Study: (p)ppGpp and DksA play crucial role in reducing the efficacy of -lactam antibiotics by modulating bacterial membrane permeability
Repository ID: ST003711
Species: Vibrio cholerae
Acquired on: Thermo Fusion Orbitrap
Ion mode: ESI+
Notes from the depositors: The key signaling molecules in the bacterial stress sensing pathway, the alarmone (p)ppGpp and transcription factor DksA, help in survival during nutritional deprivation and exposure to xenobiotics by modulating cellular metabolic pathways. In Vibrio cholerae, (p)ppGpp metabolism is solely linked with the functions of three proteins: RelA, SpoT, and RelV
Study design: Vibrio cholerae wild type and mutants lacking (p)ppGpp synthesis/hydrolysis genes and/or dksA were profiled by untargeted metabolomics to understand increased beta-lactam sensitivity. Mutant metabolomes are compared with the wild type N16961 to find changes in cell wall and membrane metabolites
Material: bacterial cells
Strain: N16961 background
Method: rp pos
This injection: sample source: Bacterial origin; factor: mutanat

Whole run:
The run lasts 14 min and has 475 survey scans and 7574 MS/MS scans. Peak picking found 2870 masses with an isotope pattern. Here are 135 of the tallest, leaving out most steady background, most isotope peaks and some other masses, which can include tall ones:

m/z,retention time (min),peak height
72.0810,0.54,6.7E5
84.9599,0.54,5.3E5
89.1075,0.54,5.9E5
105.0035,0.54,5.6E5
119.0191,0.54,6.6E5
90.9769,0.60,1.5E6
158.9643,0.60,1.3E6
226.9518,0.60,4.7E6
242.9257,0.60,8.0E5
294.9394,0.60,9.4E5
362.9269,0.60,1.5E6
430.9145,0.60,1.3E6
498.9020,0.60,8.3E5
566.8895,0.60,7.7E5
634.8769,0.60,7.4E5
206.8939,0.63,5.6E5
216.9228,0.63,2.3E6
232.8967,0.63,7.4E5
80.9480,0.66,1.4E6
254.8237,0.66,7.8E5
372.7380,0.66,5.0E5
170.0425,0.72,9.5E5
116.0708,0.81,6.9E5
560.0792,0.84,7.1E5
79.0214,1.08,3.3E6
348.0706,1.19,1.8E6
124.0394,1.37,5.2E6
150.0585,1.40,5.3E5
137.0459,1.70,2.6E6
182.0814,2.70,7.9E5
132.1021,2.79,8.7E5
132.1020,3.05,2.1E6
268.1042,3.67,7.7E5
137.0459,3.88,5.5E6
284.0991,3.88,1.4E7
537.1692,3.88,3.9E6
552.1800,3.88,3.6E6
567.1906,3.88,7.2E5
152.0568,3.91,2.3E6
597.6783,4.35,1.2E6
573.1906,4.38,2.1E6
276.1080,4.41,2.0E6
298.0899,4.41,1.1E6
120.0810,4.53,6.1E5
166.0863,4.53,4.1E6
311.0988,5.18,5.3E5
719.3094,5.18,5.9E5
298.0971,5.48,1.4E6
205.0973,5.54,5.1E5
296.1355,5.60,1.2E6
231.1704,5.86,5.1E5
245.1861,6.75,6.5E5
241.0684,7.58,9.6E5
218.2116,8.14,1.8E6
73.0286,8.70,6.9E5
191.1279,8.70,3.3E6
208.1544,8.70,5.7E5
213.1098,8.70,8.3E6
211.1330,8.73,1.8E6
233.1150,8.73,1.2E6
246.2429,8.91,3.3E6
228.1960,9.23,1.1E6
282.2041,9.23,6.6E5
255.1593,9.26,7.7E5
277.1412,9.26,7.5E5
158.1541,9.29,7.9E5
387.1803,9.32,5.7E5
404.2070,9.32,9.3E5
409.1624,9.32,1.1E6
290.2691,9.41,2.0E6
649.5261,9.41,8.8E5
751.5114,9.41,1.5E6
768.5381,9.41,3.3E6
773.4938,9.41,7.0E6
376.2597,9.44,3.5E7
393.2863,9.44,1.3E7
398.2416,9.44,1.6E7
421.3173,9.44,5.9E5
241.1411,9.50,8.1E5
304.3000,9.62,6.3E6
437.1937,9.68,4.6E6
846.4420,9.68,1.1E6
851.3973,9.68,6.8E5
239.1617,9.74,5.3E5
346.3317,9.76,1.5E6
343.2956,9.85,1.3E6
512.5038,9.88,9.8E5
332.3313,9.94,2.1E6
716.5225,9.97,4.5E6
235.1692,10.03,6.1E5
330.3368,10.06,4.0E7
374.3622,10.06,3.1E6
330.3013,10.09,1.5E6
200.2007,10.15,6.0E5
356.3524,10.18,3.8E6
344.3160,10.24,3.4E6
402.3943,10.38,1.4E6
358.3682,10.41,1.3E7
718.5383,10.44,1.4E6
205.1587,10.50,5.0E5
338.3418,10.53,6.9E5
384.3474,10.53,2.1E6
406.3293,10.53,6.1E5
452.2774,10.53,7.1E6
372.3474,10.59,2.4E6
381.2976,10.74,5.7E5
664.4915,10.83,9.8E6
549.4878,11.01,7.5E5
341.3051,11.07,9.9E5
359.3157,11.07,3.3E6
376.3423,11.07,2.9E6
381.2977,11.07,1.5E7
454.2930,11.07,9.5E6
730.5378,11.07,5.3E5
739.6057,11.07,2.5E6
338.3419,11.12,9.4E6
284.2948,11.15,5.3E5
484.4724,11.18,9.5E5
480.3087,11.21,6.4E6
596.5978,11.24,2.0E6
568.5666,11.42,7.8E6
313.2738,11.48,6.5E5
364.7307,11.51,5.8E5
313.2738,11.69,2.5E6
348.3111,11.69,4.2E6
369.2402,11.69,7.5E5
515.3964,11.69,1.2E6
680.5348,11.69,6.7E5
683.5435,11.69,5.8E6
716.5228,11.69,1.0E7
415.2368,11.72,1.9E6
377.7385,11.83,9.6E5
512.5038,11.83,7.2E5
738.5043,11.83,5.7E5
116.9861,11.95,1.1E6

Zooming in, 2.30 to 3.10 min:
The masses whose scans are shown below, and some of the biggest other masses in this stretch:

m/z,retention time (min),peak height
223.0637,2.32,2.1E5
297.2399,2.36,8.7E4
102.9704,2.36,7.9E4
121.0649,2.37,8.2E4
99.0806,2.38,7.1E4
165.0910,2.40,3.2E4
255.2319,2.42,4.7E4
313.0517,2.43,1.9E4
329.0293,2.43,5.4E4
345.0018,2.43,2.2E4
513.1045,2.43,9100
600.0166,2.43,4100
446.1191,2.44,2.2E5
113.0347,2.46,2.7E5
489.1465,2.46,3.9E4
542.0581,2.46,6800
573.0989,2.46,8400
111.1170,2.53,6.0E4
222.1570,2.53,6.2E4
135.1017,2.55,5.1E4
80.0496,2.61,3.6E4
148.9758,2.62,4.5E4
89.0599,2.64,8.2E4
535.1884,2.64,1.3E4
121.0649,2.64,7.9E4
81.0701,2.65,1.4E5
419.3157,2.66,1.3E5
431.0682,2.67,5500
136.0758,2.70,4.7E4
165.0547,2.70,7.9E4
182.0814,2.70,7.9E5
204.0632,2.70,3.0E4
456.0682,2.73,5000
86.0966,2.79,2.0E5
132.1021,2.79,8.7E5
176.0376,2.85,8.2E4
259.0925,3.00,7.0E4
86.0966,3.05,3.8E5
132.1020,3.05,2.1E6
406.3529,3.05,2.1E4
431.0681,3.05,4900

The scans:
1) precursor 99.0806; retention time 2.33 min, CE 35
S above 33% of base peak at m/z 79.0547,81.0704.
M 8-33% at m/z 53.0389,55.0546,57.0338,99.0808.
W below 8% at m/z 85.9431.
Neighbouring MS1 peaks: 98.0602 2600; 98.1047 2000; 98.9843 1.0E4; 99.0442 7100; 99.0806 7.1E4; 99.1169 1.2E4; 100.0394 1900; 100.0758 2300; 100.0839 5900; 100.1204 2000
Likely formula C6H10O ([M+H]+, ion C6H11O+). (p = 0.78).
Annotated peaks:
- m/z 99.0808 C6H11O+ (precursor)
- m/z 81.0704 C6H9+ (H2O lost)
- m/z 57.0338 C3H5O+ (C3H6 lost)
- m/z 55.0546 C4H7+ (C2H4O lost)
- m/z 53.0389 C4H5+ (C2H6O lost)
Candidates for C6H10O [M+H]+, with the chance of each:
- Cyclohexanone, O=C1CCCCC1, p=0.21
- 3-methylcyclopentanone, CC1CCC(=O)C1, p=0.08
- 4-hexen-3-one, CC=CC(=O)CC, p=0.07
- none of these, p=0.64

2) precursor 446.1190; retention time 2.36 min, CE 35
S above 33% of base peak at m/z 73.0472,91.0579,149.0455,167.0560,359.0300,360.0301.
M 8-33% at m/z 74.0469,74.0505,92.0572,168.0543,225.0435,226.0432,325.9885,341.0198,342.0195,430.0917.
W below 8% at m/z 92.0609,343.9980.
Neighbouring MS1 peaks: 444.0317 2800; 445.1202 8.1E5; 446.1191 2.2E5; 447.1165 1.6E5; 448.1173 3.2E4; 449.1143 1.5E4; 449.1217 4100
Likely siloxane background ion. (p = 0.95)

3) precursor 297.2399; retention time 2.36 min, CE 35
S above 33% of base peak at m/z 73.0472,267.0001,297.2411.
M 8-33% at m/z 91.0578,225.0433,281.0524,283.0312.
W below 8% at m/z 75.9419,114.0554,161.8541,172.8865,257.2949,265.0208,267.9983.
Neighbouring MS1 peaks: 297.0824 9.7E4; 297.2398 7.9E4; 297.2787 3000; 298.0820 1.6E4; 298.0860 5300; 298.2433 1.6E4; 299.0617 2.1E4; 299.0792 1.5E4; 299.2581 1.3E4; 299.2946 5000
Composition C16H34NaO3+; not identified further. Another ion of the same compound would help confirm this. Much of the strong signal is not assigned to this ion. The spectrum may be mixed.

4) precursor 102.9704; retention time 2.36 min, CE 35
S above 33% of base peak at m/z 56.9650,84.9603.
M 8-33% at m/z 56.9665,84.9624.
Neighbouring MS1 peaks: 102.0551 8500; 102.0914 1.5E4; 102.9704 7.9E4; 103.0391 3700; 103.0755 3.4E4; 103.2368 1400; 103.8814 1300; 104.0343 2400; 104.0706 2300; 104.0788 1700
Likely inorganic or metal-containing ion. (p = 0.65)

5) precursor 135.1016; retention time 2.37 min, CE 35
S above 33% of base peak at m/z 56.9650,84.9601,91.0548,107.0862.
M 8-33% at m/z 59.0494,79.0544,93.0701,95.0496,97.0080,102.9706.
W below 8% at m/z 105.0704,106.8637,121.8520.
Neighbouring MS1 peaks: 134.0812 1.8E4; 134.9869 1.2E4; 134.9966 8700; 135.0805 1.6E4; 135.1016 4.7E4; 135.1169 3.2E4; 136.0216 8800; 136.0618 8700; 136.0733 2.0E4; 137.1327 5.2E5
Best ion formula, uncertain: C6H15O3+. Much of the strong signal is not assigned to this ion. The spectrum may be mixed.

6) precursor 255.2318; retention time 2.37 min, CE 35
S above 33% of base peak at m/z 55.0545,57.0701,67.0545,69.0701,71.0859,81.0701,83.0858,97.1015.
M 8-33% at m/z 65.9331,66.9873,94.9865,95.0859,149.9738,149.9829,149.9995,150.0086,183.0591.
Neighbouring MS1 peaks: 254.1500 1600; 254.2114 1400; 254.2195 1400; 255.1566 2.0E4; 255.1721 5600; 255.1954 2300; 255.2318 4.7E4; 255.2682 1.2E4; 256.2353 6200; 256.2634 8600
Composition C16H31O2+; not identified further. This scan alone may not settle the call. (p = 0.97).
Annotated peaks:
- m/z 97.1015 C7H13+
- m/z 95.0859 C7H11+
- m/z 83.0858 C6H11+
- m/z 81.0701 C6H9+
- m/z 71.0859 C5H11+
- m/z 69.0701 C5H9+
- m/z 67.0545 C5H7+
- m/z 57.0701 C4H9+
- m/z 55.0545 C4H7+

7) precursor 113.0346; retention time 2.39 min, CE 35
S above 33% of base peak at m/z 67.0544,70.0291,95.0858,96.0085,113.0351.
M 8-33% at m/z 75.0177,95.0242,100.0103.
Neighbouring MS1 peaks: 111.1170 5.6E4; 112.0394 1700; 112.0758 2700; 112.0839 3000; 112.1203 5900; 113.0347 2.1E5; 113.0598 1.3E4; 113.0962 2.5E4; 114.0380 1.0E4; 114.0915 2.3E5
[M+H]+ of C4H4N2O2; probably Uracil, O=c1cc[nH]c(=O)[nH]1 or a near isomer. (p = 0.76).
Annotated peaks:
- m/z 113.0351 C4H5N2O2+ (precursor)
- m/z 96.0085 C4H2NO2+ (NH3 lost)
- m/z 95.0242 C4H3N2O+ (H2O lost)
- m/z 70.0291 C3H4NO+ (HNCO lost)
Candidates for C4H4N2O2 [M+H]+, with the chance of each:
- Uracil, O=c1cc[nH]c(=O)[nH]1, p=0.38
- none of these, p=0.62

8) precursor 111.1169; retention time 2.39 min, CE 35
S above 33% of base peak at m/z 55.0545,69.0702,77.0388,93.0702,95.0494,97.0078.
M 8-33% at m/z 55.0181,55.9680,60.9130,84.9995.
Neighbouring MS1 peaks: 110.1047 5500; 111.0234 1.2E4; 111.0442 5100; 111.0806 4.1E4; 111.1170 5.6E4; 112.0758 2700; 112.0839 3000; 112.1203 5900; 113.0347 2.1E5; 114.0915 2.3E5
Composition C8H15+; not identified further. The spectrum may be mixed.

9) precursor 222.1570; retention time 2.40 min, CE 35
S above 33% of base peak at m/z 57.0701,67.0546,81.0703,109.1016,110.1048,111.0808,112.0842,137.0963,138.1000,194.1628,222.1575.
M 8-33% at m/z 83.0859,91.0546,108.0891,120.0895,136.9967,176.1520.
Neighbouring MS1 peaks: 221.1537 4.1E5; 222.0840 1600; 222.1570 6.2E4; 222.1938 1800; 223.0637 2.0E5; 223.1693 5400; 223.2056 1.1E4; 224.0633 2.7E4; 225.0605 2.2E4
Composition C14H21O2+; not identified further. The selected precursor is its M+1 isotope peak.

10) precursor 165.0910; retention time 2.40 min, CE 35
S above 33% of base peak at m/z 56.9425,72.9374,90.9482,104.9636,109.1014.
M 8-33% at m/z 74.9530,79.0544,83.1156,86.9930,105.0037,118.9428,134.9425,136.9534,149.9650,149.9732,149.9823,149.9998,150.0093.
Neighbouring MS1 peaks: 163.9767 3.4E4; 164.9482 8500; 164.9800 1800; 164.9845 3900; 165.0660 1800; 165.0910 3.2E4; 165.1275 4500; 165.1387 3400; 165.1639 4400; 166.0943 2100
Best ion formula, uncertain: C10H13O2+. Much of the strong signal is not assigned to this ion.

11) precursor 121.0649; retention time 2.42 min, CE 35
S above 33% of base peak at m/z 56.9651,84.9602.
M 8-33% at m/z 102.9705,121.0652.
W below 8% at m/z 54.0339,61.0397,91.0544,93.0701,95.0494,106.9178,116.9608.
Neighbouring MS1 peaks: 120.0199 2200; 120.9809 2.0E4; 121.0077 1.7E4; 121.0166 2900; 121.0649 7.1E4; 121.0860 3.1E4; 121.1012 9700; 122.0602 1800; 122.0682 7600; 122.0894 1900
Best ion formula, uncertain: C8H9O+. This spectrum alone may not be enough to confirm it. Much of the strong signal is not assigned to this ion. The spectrum may be mixed.

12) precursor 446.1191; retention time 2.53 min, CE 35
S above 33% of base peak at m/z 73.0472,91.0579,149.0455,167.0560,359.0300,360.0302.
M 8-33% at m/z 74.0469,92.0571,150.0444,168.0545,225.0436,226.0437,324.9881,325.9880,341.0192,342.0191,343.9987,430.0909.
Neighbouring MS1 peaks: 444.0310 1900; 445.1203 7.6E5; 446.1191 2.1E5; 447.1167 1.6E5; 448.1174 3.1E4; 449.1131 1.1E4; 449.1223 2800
Likely siloxane background ion. (p = 0.95)

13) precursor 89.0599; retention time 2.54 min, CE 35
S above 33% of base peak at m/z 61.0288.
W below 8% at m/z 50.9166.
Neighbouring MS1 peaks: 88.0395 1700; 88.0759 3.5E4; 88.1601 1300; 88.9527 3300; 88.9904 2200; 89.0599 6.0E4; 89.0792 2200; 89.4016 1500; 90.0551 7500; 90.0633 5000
Likely formula C4H8O2 ([M+H]+, ion C4H9O2+). This scan alone may not settle the call. (p = 0.72).
Annotated peaks:
- m/z 61.0288 C2H5O2+ (C2H4 lost)
Candidates for C4H8O2 [M+H]+, with the chance of each:
- Ethyl acetate, CCOC(C)=O, p=0.42
- Isopropyl formate, CC(C)OC=O, p=0.07
- 1,3-Dioxane, C1COCOC1, p=0.03
- none of these, p=0.48

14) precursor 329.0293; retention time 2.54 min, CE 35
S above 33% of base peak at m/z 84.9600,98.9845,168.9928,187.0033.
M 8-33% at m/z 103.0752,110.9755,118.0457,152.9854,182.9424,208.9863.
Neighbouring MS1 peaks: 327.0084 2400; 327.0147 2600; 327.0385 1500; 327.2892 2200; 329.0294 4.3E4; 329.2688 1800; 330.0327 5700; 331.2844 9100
Probably not a sample metabolite as such: calcium adduct ion, CaC10H13N2O8+. This scan alone may not settle the call. (p = 0.74)

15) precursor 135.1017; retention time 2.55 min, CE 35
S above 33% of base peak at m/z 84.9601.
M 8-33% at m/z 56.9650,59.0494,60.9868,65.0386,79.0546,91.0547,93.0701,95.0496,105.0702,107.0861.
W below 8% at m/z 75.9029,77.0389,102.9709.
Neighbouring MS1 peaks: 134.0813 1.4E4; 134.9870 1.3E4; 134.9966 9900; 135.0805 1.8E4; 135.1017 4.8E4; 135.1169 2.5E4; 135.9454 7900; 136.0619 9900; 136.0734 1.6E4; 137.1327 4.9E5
Best ion formula, uncertain: C6H15O3+. Much of the strong signal is not assigned to this ion. The spectrum may be mixed.

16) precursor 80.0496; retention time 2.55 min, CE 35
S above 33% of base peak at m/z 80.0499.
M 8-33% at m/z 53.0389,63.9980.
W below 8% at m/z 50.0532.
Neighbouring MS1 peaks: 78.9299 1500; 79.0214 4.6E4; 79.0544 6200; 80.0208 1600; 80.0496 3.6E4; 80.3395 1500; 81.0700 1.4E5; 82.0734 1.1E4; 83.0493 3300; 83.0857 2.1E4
Best ion formula, uncertain: C5H6N+. May be an in-source fragment.

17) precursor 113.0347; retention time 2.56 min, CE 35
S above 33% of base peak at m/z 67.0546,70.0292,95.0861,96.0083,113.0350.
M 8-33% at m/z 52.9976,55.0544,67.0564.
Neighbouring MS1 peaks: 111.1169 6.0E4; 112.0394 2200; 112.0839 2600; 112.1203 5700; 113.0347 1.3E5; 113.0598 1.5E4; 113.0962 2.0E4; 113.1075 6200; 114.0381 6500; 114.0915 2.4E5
Composition C4H5N2O2+; not identified further. This scan alone may not settle the call.

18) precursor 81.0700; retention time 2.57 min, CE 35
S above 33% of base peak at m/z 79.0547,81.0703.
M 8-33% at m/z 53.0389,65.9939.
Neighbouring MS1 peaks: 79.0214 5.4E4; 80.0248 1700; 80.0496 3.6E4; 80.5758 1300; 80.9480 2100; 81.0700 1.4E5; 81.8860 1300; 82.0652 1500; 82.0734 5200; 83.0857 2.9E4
Best ion formula, uncertain: C6H9+.

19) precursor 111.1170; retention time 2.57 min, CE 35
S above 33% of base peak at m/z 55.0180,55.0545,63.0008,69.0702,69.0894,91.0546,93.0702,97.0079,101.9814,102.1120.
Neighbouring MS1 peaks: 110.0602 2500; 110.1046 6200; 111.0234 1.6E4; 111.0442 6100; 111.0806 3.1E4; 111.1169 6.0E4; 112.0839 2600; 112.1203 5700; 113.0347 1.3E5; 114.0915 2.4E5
Best ion formula, uncertain: C8H15+. Much of the strong signal is not assigned to this ion.

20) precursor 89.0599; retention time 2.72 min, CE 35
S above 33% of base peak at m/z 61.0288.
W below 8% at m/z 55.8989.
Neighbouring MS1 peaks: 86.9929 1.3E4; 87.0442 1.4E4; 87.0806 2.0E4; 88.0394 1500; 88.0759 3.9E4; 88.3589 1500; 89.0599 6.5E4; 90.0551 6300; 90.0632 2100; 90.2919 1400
Composition C4H9O2+; not identified further. (p = 0.99).
Annotated peaks:
- m/z 61.0288 C2H5O2+ (C2H4 lost)

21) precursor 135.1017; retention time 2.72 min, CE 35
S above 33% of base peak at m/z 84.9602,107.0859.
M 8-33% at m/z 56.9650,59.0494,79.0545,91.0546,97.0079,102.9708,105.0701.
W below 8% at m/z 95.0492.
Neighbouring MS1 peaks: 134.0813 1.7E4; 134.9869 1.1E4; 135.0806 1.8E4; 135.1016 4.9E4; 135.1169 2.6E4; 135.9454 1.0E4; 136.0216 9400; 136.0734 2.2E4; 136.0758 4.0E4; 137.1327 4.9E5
Best ion formula, uncertain: C6H15O3+. Much of the strong signal is not assigned to this ion. The spectrum may be mixed.

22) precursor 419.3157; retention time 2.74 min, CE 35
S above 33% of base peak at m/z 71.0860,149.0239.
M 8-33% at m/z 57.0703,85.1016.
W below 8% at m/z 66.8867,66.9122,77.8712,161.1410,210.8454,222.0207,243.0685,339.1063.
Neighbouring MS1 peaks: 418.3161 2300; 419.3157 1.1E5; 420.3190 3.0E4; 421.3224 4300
Formula candidates: C26H43O4+, score 0.88. If right, neutral C26H42O4, [M+H]+. If C26H43O4+: assigned ions: 149.0239 C8H5O3+, 85.1016 C6H13+, 71.0860 C5H11+, 57.0703 C4H9+.

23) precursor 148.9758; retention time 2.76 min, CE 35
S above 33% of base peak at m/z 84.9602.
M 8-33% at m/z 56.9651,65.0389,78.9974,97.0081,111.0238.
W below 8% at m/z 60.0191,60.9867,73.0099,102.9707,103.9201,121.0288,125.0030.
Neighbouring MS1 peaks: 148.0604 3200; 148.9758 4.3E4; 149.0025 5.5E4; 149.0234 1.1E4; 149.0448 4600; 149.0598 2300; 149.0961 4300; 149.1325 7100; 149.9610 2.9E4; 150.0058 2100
Likely inorganic or metal-containing ion. This scan alone may not settle the call. (p = 0.78) The spectrum may be mixed.

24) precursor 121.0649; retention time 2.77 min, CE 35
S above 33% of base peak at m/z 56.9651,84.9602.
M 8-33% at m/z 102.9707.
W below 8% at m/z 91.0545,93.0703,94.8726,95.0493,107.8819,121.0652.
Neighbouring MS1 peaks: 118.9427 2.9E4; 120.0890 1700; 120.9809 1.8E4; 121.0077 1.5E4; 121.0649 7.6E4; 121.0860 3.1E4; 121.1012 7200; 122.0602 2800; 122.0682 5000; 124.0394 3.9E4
Best ion formula, uncertain: C8H9O+. This spectrum alone may not be enough to confirm it. Much of the strong signal is not assigned to this ion.

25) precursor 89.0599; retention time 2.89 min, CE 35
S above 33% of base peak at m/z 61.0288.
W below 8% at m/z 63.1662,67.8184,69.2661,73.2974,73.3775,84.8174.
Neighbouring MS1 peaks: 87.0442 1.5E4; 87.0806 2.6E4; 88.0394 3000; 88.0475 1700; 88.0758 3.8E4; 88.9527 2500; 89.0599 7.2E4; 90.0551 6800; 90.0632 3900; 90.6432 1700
Composition C4H9O2+; not identified further. This scan alone may not settle the call. (p = 0.98).
Annotated peaks:
- m/z 61.0288 C2H5O2+ (C2H4 lost)
Candidates for C4H8O2 [M+H]+, with the chance of each:
- Ethyl acetate, CCOC(C)=O, p=0.27
- none of these, p=0.73

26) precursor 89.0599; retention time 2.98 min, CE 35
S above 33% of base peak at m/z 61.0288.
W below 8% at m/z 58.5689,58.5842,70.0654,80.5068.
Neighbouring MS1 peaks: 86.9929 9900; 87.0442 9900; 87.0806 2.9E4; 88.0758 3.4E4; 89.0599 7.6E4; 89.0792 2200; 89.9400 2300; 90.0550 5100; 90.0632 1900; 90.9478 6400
Tentatively Ethyl acetate, CCOC(C)=O or a related isomer (C4H8O2, [M+H]+). (p = 0.51).
Annotated peaks:
- m/z 61.0288 C2H5O2+ (C2H4 lost)
Candidates for C4H8O2 [M+H]+, with the chance of each:
- Ethyl acetate, CCOC(C)=O, p=0.48
- none of these, p=0.52

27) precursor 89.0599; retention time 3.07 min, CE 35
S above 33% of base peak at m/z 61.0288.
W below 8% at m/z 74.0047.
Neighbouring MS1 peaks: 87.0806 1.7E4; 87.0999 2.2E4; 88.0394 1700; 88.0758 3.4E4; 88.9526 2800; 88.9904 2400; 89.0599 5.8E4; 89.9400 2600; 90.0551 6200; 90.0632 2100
[M+H]+ of C4H8O2; best candidate, uncertain: Ethyl acetate, CCOC(C)=O. This scan alone may not settle the call. (p = 0.54).
Annotated peaks:
- m/z 61.0288 C2H5O2+ (C2H4 lost)
Candidates for C4H8O2 [M+H]+, with the chance of each:
- Ethyl acetate, CCOC(C)=O, p=0.54
- Isopropyl formate, CC(C)OC=O, p=0.08
- none of these, p=0.38

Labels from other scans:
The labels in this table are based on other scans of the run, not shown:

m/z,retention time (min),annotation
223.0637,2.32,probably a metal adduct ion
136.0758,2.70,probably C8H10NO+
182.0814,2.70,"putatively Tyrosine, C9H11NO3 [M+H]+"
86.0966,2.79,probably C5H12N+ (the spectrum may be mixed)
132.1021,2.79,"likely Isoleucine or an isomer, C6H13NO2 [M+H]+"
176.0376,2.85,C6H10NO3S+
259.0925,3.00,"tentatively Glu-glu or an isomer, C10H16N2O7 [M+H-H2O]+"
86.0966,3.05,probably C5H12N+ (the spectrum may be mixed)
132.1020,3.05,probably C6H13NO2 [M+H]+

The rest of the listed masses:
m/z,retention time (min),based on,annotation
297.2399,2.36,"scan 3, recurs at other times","probably C16H34NaO3+ (the spectrum may be mixed) (perhaps background, or a peak's tail)"
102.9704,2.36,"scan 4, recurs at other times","probably an inorganic or metal-containing ion (perhaps background, or a peak's tail)"
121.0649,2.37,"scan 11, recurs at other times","tentatively C8H9O+ (the spectrum may be mixed) (perhaps background, or a peak's tail)"
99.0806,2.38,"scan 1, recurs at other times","probably C6H10O [M+H]+ (perhaps background, or a peak's tail)"
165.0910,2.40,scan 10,tentatively C10H13O2+ (the spectrum may be mixed)
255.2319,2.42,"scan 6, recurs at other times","probably C16H31O2+ (perhaps background, or a peak's tail)"
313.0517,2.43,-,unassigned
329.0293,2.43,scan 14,probably a calcium adduct ion
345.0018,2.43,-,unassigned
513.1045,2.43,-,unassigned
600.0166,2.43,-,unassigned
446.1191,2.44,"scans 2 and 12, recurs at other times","probably a siloxane background ion (perhaps background, or a peak's tail)"
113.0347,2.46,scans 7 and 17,"likely Uracil or an isomer, C4H4N2O2 [M+H]+"
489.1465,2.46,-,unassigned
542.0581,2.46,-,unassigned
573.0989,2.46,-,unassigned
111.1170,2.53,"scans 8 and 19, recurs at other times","probably C8H15+ (the spectrum may be mixed) (perhaps background, or a peak's tail)"
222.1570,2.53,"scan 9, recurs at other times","perhaps an isotope peak of C14H21O2+ (perhaps background, or a peak's tail)"
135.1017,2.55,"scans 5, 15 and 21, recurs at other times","tentatively C6H15O3+ (the spectrum may be mixed) (perhaps background, or a peak's tail)"
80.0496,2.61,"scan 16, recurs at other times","tentatively C5H6N+ (perhaps background, or a peak's tail)"
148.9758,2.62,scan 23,probably an inorganic or metal-containing ion
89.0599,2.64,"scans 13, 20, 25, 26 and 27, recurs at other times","tentatively Ethyl acetate or an isomer, C4H8O2 [M+H]+, usually a lab contaminant (perhaps background, or a peak's tail)"
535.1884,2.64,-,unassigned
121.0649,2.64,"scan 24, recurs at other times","tentatively C8H9O+ (the spectrum may be mixed) (perhaps background, or a peak's tail)"
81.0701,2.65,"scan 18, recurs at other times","tentatively C6H9+ (perhaps background, or a peak's tail)"
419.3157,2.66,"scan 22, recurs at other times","unassigned (perhaps background, or a peak's tail)"
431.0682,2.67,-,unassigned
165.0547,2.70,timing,probably [M+H-NH3]+ of the molecule that gives 182.0814 (putatively Tyrosine)
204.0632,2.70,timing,probably [M+Na]+ of the molecule that gives 182.0814 (putatively Tyrosine)
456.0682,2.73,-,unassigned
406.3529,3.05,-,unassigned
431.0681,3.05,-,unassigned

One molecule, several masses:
- At 2.70 min, 3 masses probably come from one molecule, putatively Tyrosine (C9H11NO3): 182.0814 [M+H]+, 204.0632 [M+Na]+ and 165.0547 [M+H-NH3]+.